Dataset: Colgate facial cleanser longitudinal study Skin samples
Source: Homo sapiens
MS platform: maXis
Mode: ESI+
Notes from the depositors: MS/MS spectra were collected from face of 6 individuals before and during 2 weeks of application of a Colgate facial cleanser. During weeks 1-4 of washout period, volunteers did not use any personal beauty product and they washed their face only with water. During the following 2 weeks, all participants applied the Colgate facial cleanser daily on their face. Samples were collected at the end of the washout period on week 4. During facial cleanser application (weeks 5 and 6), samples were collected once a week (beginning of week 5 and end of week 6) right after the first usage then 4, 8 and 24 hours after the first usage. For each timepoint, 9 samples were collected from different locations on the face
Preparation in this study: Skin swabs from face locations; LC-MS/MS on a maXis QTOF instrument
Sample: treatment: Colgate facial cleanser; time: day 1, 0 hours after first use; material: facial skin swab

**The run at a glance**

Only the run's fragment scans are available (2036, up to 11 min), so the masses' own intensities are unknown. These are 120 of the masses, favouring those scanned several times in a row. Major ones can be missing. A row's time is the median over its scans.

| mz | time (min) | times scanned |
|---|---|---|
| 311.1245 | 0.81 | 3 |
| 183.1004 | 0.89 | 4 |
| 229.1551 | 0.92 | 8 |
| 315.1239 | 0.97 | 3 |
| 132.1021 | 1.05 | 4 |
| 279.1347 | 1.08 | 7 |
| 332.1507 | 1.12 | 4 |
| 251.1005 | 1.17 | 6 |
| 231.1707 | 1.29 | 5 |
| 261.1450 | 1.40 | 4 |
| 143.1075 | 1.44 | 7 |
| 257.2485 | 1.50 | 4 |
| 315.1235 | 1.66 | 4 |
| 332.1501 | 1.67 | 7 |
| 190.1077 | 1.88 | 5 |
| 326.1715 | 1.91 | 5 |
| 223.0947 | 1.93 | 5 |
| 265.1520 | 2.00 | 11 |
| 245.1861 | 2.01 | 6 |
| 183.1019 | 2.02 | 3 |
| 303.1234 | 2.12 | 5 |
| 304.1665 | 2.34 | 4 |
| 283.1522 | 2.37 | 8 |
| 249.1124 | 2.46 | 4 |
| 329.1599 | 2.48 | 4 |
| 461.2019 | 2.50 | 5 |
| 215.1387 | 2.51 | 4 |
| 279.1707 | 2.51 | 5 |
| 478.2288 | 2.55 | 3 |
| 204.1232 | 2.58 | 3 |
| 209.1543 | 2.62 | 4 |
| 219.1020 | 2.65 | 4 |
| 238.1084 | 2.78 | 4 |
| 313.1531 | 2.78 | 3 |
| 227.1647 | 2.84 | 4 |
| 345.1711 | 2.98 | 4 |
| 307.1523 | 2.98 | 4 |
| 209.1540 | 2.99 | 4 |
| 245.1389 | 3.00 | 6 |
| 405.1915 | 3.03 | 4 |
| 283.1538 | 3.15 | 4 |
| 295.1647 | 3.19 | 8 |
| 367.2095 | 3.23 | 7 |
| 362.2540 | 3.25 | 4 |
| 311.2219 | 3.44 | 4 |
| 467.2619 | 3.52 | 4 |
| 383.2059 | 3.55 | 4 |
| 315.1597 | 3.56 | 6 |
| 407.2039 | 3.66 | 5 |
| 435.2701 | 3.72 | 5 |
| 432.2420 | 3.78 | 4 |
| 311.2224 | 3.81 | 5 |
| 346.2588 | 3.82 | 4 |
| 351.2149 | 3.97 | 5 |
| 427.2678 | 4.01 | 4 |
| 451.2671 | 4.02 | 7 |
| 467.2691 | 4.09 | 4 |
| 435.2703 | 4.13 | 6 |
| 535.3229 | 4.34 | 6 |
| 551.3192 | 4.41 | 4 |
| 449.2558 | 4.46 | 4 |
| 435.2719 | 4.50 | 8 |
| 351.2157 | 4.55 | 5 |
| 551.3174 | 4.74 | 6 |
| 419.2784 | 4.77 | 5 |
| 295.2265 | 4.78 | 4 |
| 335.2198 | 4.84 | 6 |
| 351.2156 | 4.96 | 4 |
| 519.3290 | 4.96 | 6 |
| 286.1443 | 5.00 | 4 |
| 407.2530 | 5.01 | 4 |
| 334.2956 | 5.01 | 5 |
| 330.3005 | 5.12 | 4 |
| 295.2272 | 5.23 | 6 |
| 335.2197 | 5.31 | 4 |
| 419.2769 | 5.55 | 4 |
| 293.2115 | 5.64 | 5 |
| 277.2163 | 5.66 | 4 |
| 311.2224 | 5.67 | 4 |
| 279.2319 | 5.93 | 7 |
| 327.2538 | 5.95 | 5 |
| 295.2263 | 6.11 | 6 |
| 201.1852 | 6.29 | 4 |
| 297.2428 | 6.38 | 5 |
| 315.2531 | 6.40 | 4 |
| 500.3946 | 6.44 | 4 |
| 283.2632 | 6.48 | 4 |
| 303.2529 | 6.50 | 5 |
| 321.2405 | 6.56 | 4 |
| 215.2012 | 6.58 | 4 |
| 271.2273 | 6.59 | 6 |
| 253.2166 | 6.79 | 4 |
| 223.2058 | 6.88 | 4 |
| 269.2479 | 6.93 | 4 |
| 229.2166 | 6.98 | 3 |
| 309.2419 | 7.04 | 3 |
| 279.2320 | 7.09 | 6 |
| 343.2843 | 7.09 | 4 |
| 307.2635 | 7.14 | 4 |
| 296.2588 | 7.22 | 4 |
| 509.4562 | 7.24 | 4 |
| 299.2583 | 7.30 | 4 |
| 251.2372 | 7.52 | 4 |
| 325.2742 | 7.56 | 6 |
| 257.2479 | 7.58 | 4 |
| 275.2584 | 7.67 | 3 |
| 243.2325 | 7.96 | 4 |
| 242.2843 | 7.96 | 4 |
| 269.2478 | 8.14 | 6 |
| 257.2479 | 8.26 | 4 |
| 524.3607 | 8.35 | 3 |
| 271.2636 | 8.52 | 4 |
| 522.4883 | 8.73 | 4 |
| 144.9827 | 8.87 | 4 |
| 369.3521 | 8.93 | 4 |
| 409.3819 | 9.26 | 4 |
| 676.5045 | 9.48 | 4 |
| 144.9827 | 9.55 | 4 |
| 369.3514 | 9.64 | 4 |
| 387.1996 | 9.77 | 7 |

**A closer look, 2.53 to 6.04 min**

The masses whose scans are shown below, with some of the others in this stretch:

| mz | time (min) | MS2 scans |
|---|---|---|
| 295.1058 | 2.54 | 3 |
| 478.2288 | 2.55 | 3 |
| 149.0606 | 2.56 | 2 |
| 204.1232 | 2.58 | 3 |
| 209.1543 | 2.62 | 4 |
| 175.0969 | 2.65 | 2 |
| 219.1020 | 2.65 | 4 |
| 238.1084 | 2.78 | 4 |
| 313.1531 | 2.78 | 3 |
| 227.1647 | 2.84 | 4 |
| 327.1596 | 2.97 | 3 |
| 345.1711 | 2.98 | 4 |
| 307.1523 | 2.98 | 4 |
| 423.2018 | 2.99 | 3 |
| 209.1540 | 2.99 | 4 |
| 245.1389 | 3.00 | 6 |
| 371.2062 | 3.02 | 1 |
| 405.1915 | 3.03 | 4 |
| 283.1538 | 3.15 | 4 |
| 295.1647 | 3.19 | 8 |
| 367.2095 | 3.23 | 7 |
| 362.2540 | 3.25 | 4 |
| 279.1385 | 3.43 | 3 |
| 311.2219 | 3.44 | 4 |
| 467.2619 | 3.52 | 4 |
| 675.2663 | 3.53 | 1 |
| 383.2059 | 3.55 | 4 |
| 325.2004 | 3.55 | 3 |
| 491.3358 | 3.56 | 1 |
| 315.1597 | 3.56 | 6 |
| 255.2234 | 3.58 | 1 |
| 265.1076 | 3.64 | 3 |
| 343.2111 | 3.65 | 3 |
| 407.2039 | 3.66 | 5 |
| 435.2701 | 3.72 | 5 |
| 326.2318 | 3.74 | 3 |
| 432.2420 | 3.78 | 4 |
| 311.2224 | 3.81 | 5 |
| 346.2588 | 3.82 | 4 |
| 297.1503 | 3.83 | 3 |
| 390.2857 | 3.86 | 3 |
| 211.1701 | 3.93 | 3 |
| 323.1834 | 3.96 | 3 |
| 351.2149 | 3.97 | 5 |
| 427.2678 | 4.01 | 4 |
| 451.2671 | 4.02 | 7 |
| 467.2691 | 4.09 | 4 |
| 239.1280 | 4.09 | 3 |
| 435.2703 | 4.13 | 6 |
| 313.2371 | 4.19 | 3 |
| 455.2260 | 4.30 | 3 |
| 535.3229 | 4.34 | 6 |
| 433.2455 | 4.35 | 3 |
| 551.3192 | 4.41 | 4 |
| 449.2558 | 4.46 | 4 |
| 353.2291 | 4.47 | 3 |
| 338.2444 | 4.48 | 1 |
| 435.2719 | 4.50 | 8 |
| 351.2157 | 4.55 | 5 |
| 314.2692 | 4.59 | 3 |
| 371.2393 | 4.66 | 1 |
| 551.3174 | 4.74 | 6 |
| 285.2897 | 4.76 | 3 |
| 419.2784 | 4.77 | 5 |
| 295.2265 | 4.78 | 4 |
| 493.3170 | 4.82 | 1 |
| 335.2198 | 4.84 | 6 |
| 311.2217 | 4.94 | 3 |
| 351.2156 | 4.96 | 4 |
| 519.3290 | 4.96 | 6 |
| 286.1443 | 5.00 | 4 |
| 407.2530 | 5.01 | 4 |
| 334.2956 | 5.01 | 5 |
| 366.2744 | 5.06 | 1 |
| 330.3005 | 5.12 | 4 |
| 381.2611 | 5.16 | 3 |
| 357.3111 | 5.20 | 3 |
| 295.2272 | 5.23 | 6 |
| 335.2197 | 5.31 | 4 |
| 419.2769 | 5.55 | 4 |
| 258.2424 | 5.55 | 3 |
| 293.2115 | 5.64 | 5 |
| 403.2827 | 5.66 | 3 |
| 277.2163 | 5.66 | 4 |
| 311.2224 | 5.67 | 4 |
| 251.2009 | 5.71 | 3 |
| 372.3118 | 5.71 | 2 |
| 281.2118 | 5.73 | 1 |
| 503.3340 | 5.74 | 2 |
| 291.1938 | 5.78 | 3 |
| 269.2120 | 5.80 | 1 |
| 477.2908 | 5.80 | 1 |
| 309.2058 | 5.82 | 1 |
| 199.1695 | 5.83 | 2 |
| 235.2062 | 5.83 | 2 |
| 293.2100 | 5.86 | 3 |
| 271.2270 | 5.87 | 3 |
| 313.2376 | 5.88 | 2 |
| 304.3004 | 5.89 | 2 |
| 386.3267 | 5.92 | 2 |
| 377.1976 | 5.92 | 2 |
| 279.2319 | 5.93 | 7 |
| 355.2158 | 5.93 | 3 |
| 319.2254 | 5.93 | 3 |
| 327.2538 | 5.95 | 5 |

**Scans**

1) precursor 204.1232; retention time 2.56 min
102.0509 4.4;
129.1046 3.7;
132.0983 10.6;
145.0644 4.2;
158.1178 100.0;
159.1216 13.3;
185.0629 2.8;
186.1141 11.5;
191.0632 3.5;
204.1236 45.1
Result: Composition C9H18NO4+; not identified further. Confidence 0.97. Likely class: Carboxylic acids and derivatives. A better scan would help confirm this.
Annotated peaks: 158.1178 = C8H16NO2+ (loss of CH2O2); 186.1141 = C9H16NO3+ (loss of H2O); 204.1236 = C9H18NO4+ (precursor)

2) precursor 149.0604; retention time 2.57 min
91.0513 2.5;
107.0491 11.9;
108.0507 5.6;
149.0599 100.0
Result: Tentative composition C9H9O2+. A better scan would help confirm this. Confidence 0.70.
Candidates for C9H8O2 [M+H]+, with the chance of each: 0.10 5-methylbicyclo[2.2.2]octa-5,7-diene-2,3-dione, CC1=CC2C=CC1C(=O)C2=O; 0.03 2a,7a-dihydro-2H-oxeto[2,3-b][1]benzofuran, c1ccc2c(c1)OC1OCC21; 0.03 2-(2-methylcyclohexa-1,3-dien-5-yn-1-yl)oxyoxirane, Cc1ccc#cc1OC1CO1; 0.84 not listed
Annotated peaks: 107.0491 = C7H7O+ (loss of C2H2O); 149.0599 = C9H9O2+ (precursor)

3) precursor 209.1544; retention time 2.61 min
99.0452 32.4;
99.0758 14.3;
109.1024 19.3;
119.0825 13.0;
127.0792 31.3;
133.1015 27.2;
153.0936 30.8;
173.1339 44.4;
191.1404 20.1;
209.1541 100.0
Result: Tentative composition C13H21O2+.

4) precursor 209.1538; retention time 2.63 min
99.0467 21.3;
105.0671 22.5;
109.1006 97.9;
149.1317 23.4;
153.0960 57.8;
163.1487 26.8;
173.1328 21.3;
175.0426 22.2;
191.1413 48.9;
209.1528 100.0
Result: Likely formula C13H20O2 ([M+H]+, ion C13H21O2+).

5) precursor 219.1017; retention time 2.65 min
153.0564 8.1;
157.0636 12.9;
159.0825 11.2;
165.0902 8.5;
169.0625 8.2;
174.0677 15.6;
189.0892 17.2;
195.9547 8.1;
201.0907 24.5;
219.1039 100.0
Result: Likely formula C13H14O3 ([M+H]+, ion C13H15O3+).

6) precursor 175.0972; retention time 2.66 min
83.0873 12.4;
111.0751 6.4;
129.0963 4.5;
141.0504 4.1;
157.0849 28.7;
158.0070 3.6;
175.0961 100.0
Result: Tentative composition C8H15O4+. A better scan would help confirm this.

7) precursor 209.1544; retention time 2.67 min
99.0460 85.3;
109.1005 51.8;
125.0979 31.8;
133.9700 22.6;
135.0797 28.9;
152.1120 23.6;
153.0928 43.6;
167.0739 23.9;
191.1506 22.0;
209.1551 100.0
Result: Composition C13H21O2+; not identified further. A better scan would help confirm this.

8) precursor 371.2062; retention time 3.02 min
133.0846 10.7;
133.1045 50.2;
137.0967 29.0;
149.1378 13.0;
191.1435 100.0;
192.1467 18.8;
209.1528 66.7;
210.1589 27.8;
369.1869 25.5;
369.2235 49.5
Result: Composition C19H31O7+; not identified further. Confidence 0.97.
Annotated peaks: 137.0967 = C9H13O+; 191.1435 = C13H19O+; 209.1528 = C13H21O2+

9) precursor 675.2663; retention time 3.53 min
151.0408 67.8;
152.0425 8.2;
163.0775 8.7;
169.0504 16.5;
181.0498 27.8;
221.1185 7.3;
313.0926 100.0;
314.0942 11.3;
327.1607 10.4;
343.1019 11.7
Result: Likely formula C34H42O14 ([M+H]+, ion C34H43O14+). Confidence 0.95. Likely class: Lignan glycosides.
Candidates for C34H42O14 [M+H]+, with the chance of each: 0.44 COc1cc(CC(CO)C(CO)Cc2ccc(OC3OC(COC(=O)c4ccc(O)c(OC)c4)C(O)C(O)C3O)c(OC)c2)ccc1O; 0.56 not listed
Annotated peaks: 151.0408 = C8H7O3+; 169.0504 = C8H9O4+; 181.0498 = C9H9O4+; 221.1185 = C13H17O3+; 313.0926 = C14H17O8+; 327.1607 = C20H23O4+; 343.1019 = C15H19O9+

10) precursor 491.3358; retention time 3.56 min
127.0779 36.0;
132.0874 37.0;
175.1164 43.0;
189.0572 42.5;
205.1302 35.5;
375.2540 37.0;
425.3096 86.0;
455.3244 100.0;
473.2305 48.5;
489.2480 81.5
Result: No formula scored well. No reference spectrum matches.

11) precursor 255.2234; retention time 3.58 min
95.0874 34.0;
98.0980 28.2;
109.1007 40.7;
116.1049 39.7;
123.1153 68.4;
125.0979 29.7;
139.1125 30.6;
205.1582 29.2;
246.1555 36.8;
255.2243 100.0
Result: No formula scored well. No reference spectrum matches.

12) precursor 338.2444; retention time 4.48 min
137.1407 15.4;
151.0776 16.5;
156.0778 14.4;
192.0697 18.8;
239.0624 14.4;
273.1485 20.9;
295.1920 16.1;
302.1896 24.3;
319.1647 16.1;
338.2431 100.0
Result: Composition C18H32N3O3+; not identified further. A better scan would help confirm this.

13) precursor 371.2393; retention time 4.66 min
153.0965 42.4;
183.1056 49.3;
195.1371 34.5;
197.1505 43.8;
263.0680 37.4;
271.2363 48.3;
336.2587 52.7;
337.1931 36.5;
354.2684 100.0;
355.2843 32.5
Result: No formula scored well. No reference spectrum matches.

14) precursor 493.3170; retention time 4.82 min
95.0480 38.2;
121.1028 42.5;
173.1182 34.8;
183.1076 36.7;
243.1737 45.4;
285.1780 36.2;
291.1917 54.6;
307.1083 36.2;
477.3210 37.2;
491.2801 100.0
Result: Small ions: 121.1028 C9H13+. No formula scored well. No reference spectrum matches.

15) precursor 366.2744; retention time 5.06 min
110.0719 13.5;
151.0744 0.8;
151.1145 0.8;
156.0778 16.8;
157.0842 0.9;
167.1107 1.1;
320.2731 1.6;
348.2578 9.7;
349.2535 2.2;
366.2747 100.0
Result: Likely formula C20H35N3O3 ([M+H]+, ion C20H36N3O3+). Confidence 0.90. Likely class: Carboxylic acids and derivatives.
Candidates for C20H35N3O3 [M+H]+, with the chance of each: 0.31 C14:0 N-Acyl Histidine, CCCCCCCCCCCCCC(=O)NC(Cc1cnc[nH]1)C(=O)O; 0.04 CCCCCCCCCCCC(=O)NC(Cc1cnc[nH]1)C(=O)OCC; 0.65 not listed
Annotated peaks: 110.0719 = C5H8N3+; 156.0778 = C6H10N3O2+; 320.2731 = C19H34N3O+ (loss of CH2O2); 366.2747 = C20H36N3O3+ (precursor)

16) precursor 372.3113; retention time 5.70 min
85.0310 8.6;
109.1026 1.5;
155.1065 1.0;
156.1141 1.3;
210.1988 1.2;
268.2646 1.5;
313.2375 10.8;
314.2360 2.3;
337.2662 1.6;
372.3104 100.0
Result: Composition C21H42NO4+; not identified further. Confidence 0.95. Likely class: Fatty Acyls.
Annotated peaks: 109.1026 = C8H13+; 155.1065 = C9H15O2+; 268.2646 = C17H34NO+; 313.2375 = C18H33O4+ (loss of C3H9N); 314.2360 = C17H32NO4+ (loss of C4H10); 372.3104 = C21H42NO4+ (precursor)

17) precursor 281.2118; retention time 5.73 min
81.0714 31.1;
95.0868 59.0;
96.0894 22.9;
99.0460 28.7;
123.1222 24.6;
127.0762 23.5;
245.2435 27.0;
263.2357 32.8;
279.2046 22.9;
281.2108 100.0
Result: Tentative composition C17H29O3+.

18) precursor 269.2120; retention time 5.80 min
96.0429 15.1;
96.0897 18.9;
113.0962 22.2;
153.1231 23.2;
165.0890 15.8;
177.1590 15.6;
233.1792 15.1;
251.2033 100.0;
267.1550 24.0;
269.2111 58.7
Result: Composition C16H29O3+; not identified further. A better scan would help confirm this.

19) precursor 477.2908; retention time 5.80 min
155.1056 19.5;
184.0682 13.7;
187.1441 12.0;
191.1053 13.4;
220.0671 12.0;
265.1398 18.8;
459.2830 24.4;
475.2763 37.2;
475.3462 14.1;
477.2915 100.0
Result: Mass differences fit H2O to 459.2830. No formula scored well. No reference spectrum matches.

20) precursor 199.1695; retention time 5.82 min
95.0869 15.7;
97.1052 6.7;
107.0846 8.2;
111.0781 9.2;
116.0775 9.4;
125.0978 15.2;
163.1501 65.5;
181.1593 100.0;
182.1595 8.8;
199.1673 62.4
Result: Mass differences fit H2O to 181.1593, 2 H2O to 163.1501. Ranked ion formulas (unconfirmed): C12H23O2+, score 0.92. If right, neutral C12H22O2, [M+H]+. Under C12H23O2+: peaks explained: 181.1593 C12H21O+, 163.1501 C12H19+, 125.0978 C8H13O+, 95.0869 C7H11+. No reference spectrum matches.

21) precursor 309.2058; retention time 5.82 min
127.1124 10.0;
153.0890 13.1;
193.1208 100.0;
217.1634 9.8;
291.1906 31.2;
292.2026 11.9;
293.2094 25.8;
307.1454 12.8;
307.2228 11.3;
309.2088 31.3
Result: Tentative composition C18H29O4+.

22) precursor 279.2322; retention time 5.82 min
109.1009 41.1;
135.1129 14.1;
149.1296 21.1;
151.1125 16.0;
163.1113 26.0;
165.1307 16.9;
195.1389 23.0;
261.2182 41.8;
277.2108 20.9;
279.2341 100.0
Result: Composition C18H31O2+; not identified further.

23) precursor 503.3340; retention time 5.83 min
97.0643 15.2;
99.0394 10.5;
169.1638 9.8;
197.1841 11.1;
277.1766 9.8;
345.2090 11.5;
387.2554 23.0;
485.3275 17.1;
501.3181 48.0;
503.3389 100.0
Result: Tentative composition C28H48NaO6+. A better scan would help confirm this.

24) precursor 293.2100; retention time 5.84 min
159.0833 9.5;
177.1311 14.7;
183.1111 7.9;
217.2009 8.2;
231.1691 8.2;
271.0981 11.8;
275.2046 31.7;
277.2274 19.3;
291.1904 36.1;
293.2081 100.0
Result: Tentative composition C16H30NaO3+. Another ion of the same compound would help confirm this.

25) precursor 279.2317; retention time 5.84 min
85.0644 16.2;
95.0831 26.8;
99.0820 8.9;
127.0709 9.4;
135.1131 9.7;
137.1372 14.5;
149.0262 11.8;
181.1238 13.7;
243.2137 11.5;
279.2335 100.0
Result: Tentative composition C18H31O2+.

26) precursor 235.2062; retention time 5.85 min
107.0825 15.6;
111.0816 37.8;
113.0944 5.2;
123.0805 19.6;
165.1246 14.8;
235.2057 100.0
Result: Likely formula C16H26O ([M+H]+, ion C16H27O+). Confidence 0.75.
Candidates for C16H26O [M+H]+, with the chance of each: 0.37 1,7,7,9,9-pentamethyl-4-methylidenespiro[4.5]decan-3-one, C=C1C(=O)CC(C)C12CC(C)(C)CC(C)(C)C2; 0.04 2-(3-cyclohexylpropyl)-3-methylcyclohex-2-en-1-one, CC1=C(CCCC2CCCCC2)C(=O)CCC1; 0.03 C=C(C)CCCC1=C(C(C)C)CCC(C)C1=O (in silico); 0.03 CC(C)=C1CC=C(CCC(C)C)C(C)CC1=O (in silico); 0.53 not listed
Annotated peaks: 111.0816 = C7H11O+; 123.0805 = C8H11O+; 235.2057 = C16H27O+ (precursor)

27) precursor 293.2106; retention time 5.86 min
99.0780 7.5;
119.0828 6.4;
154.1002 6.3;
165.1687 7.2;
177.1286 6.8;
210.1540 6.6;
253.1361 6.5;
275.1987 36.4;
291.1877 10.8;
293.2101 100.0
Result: Likely formula C18H28O3 ([M+H]+, ion C18H29O3+).

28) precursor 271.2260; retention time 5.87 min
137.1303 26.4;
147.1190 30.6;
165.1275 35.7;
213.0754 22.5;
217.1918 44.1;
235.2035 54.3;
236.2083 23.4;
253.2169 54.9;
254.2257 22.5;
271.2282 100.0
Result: Composition C16H31O3+; not identified further. Much of the strong signal is not assigned to this ion.

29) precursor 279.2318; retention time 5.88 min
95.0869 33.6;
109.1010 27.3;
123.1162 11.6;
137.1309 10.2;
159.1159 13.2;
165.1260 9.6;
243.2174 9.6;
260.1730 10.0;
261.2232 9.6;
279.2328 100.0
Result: Composition C18H31O2+; not identified further.

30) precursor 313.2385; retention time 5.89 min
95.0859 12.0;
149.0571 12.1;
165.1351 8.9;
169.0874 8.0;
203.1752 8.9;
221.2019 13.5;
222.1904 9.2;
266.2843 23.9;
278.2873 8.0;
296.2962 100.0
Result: Composition C18H33O4+; not identified further. A better scan would help confirm this. Much of the strong signal is not assigned to this ion.

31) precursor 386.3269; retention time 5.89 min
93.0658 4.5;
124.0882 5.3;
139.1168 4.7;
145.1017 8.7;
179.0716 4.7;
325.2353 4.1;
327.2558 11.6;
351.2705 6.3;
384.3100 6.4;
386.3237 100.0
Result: Mass differences fit C3H9N to 327.2558. Small ions: 145.1017 C11H13+. Ranked ion formulas (unconfirmed): C22H44NO4+, score 0.40. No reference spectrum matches.

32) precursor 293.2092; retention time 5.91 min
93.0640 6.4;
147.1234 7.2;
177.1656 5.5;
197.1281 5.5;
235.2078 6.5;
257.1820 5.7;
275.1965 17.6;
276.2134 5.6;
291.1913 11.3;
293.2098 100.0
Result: Tentative composition C18H29O3+. A better scan would help confirm this.

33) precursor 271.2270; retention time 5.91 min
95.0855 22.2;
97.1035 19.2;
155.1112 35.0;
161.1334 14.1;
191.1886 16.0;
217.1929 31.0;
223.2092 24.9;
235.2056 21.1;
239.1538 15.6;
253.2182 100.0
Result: Tentative composition C16H31O3+.

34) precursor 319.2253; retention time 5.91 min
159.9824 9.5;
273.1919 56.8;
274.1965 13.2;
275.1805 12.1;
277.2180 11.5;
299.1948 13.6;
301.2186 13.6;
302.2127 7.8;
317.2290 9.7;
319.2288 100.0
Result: Likely formula C20H30O3 ([M+H]+, ion C20H31O3+).

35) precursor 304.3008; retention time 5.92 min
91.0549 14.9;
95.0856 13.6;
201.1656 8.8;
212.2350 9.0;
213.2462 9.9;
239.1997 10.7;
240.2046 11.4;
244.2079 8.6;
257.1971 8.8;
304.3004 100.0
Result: Composition C21H38N+; not identified further. A better scan would help confirm this.

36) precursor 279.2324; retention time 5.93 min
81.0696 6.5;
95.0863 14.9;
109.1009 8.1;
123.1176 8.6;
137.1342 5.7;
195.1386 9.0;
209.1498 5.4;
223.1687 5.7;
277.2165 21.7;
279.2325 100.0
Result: Composition C18H31O2+; not identified further. Confidence 0.99. Likely class: Fatty Acyls.
Annotated peaks: 81.0696 = C6H9+; 95.0863 = C7H11+; 109.1009 = C8H13+; 123.1176 = C9H15+; 137.1342 = C10H17+; 195.1386 = C12H19O2+ (loss of C6H12); 223.1687 = C14H23O2+ (loss of C4H8); 279.2325 = C18H31O2+ (precursor)

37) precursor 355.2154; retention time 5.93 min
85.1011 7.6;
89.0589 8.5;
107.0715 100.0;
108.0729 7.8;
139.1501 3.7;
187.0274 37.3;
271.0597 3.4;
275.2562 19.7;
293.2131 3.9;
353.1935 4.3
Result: Likely formula C16H34O6S ([M+H]+, ion C16H35O6S+). Another ion of the same compound would help confirm this. Confidence 0.76.
Annotated peaks: 85.1011 = C6H13+; 89.0589 = C4H9O2+; 107.0715 = C4H11O3+; 187.0274 = C4H11O6S+

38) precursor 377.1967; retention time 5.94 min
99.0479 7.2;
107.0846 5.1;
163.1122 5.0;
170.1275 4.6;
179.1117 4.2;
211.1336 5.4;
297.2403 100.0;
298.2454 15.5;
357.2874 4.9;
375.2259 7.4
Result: Elutes with scan 37, and the two masses fit one molecule, C16H34O6S, as [M+H]+ there and [M+Na]+ here. The ion is then C16H34NaO6S+.
Candidates for C16H34O6S [M+Na]+, with the chance of each: 0.33 2-(2-dodecoxyethoxy)ethyl hydrogen sulfate, CCCCCCCCCCCCOCCOCCOS(=O)(=O)O; 0.67 not listed
Annotated peaks: 163.1122 = C11H15O+; 179.1117 = C8H19O2S+; 297.2403 = C16H34NaO3+ (loss of SO3)

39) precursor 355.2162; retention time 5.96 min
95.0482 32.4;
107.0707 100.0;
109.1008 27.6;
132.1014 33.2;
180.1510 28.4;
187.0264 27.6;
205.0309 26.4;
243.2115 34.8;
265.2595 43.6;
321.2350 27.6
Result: Tentative composition C16H35O6S+. A better scan would help confirm this.

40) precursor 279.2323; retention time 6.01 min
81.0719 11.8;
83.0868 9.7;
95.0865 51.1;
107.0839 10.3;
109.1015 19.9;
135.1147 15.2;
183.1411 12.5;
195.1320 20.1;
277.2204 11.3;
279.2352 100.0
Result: Composition C18H31O2+; not identified further.

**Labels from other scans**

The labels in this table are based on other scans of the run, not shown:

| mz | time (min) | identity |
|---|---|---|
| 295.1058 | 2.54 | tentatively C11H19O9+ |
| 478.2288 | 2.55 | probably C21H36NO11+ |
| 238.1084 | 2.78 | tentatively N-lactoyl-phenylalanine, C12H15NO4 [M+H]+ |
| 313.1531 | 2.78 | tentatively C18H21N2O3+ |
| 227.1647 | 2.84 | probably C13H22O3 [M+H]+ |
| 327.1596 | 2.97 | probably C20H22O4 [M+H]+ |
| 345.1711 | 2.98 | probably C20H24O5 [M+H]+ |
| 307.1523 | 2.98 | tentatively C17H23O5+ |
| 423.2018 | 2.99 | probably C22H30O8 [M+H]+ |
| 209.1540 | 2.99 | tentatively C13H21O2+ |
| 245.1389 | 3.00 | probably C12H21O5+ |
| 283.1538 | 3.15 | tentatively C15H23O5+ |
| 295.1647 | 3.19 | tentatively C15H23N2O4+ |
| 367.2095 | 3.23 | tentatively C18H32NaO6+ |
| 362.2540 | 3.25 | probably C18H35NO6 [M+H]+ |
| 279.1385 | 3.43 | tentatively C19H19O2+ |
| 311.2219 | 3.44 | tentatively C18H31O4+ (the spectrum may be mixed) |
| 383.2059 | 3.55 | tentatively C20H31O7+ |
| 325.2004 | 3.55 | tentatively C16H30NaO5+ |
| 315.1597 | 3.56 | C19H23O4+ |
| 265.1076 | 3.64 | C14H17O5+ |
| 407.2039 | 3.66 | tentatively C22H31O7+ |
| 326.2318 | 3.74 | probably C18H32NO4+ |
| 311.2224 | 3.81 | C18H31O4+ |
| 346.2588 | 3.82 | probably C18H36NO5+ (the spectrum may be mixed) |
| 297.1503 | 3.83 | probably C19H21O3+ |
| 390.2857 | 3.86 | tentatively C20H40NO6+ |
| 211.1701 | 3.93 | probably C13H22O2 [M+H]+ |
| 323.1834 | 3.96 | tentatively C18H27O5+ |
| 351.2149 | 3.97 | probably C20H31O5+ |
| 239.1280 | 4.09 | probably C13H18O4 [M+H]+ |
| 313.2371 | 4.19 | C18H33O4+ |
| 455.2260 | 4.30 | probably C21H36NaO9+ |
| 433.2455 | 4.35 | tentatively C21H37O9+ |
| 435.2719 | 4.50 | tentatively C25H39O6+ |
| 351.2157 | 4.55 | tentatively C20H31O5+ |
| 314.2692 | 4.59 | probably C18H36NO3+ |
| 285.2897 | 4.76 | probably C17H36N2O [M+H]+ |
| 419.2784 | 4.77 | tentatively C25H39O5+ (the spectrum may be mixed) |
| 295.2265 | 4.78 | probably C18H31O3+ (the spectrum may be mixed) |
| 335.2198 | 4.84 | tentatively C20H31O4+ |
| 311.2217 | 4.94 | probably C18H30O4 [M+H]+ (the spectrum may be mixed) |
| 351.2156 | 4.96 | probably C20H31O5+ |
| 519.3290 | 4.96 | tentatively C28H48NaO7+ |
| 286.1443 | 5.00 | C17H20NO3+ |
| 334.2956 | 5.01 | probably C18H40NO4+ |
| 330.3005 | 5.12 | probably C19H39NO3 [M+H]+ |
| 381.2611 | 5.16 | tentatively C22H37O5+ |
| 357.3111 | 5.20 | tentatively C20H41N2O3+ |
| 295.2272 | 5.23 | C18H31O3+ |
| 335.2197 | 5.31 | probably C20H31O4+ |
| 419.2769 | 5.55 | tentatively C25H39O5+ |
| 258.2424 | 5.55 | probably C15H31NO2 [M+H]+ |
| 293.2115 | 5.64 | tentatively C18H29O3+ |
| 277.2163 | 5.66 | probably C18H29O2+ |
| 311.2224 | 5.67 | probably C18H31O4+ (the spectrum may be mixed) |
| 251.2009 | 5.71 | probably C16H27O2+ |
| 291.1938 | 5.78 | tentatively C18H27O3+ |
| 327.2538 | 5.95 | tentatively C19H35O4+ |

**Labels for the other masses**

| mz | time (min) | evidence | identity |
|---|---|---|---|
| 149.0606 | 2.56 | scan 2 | tentatively C9H9O2+ |
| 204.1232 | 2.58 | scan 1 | probably C9H18NO4+ |
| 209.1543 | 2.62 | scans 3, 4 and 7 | probably C13H20O2 [M+H]+ |
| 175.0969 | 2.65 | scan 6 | tentatively C8H15O4+ |
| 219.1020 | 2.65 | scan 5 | probably C13H14O3 [M+H]+ |
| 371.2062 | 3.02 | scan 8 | C19H31O7+ |
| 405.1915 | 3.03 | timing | probably [M+H-H2O]+ of the molecule that gives 423.2018 (C22H30O8) |
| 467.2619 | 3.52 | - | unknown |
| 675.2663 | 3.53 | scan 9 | probably C34H42O14 [M+H]+ |
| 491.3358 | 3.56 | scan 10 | unknown |
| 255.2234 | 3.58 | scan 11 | unknown |
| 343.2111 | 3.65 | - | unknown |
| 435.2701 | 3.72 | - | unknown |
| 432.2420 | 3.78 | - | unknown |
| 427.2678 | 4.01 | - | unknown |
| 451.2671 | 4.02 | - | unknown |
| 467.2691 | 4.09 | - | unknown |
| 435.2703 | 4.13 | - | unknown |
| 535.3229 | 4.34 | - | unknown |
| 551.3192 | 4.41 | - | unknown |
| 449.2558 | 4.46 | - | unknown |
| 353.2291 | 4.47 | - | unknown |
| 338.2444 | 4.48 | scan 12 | probably C18H32N3O3+ |
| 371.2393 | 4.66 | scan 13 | unknown |
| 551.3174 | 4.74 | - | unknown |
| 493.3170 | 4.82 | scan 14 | unknown |
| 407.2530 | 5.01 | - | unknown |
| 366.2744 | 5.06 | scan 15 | probably C20H35N3O3 [M+H]+ |
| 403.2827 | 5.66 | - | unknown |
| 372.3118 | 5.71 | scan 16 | C21H42NO4+ |
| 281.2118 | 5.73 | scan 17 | tentatively C17H29O3+ |
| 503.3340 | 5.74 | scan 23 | tentatively C28H48NaO6+ |
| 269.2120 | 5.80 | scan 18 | probably C16H29O3+ |
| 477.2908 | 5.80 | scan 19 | unknown |
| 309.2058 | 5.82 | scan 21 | tentatively C18H29O4+ |
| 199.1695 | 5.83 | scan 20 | unknown |
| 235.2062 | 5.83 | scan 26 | probably C16H26O [M+H]+ |
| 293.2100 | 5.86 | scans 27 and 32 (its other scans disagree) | probably C18H28O3 [M+H]+ |
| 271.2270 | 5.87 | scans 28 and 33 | probably C16H31O3+ (the spectrum may be mixed) |
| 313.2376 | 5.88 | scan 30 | probably C18H33O4+ (the spectrum may be mixed) |
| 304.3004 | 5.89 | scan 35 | probably C21H38N+ |
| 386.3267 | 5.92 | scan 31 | unknown |
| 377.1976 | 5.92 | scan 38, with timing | probably [M+Na]+ of the molecule that gives 355.2158 (C16H34O6S) |
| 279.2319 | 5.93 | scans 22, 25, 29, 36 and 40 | probably C18H31O2+ |
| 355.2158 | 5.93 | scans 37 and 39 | probably C16H34O6S [M+H]+ |
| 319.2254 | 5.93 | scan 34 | probably C20H30O3 [M+H]+ |

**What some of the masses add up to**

- At 2.99 min, 2 masses probably come from one molecule, C22H30O8: 423.2018 [M+H]+ and 405.1915 [M+H-H2O]+.
- At 5.93 min, 2 masses probably come from one molecule, C16H34O6S: 355.2158 [M+H]+ and 377.1976 [M+Na]+.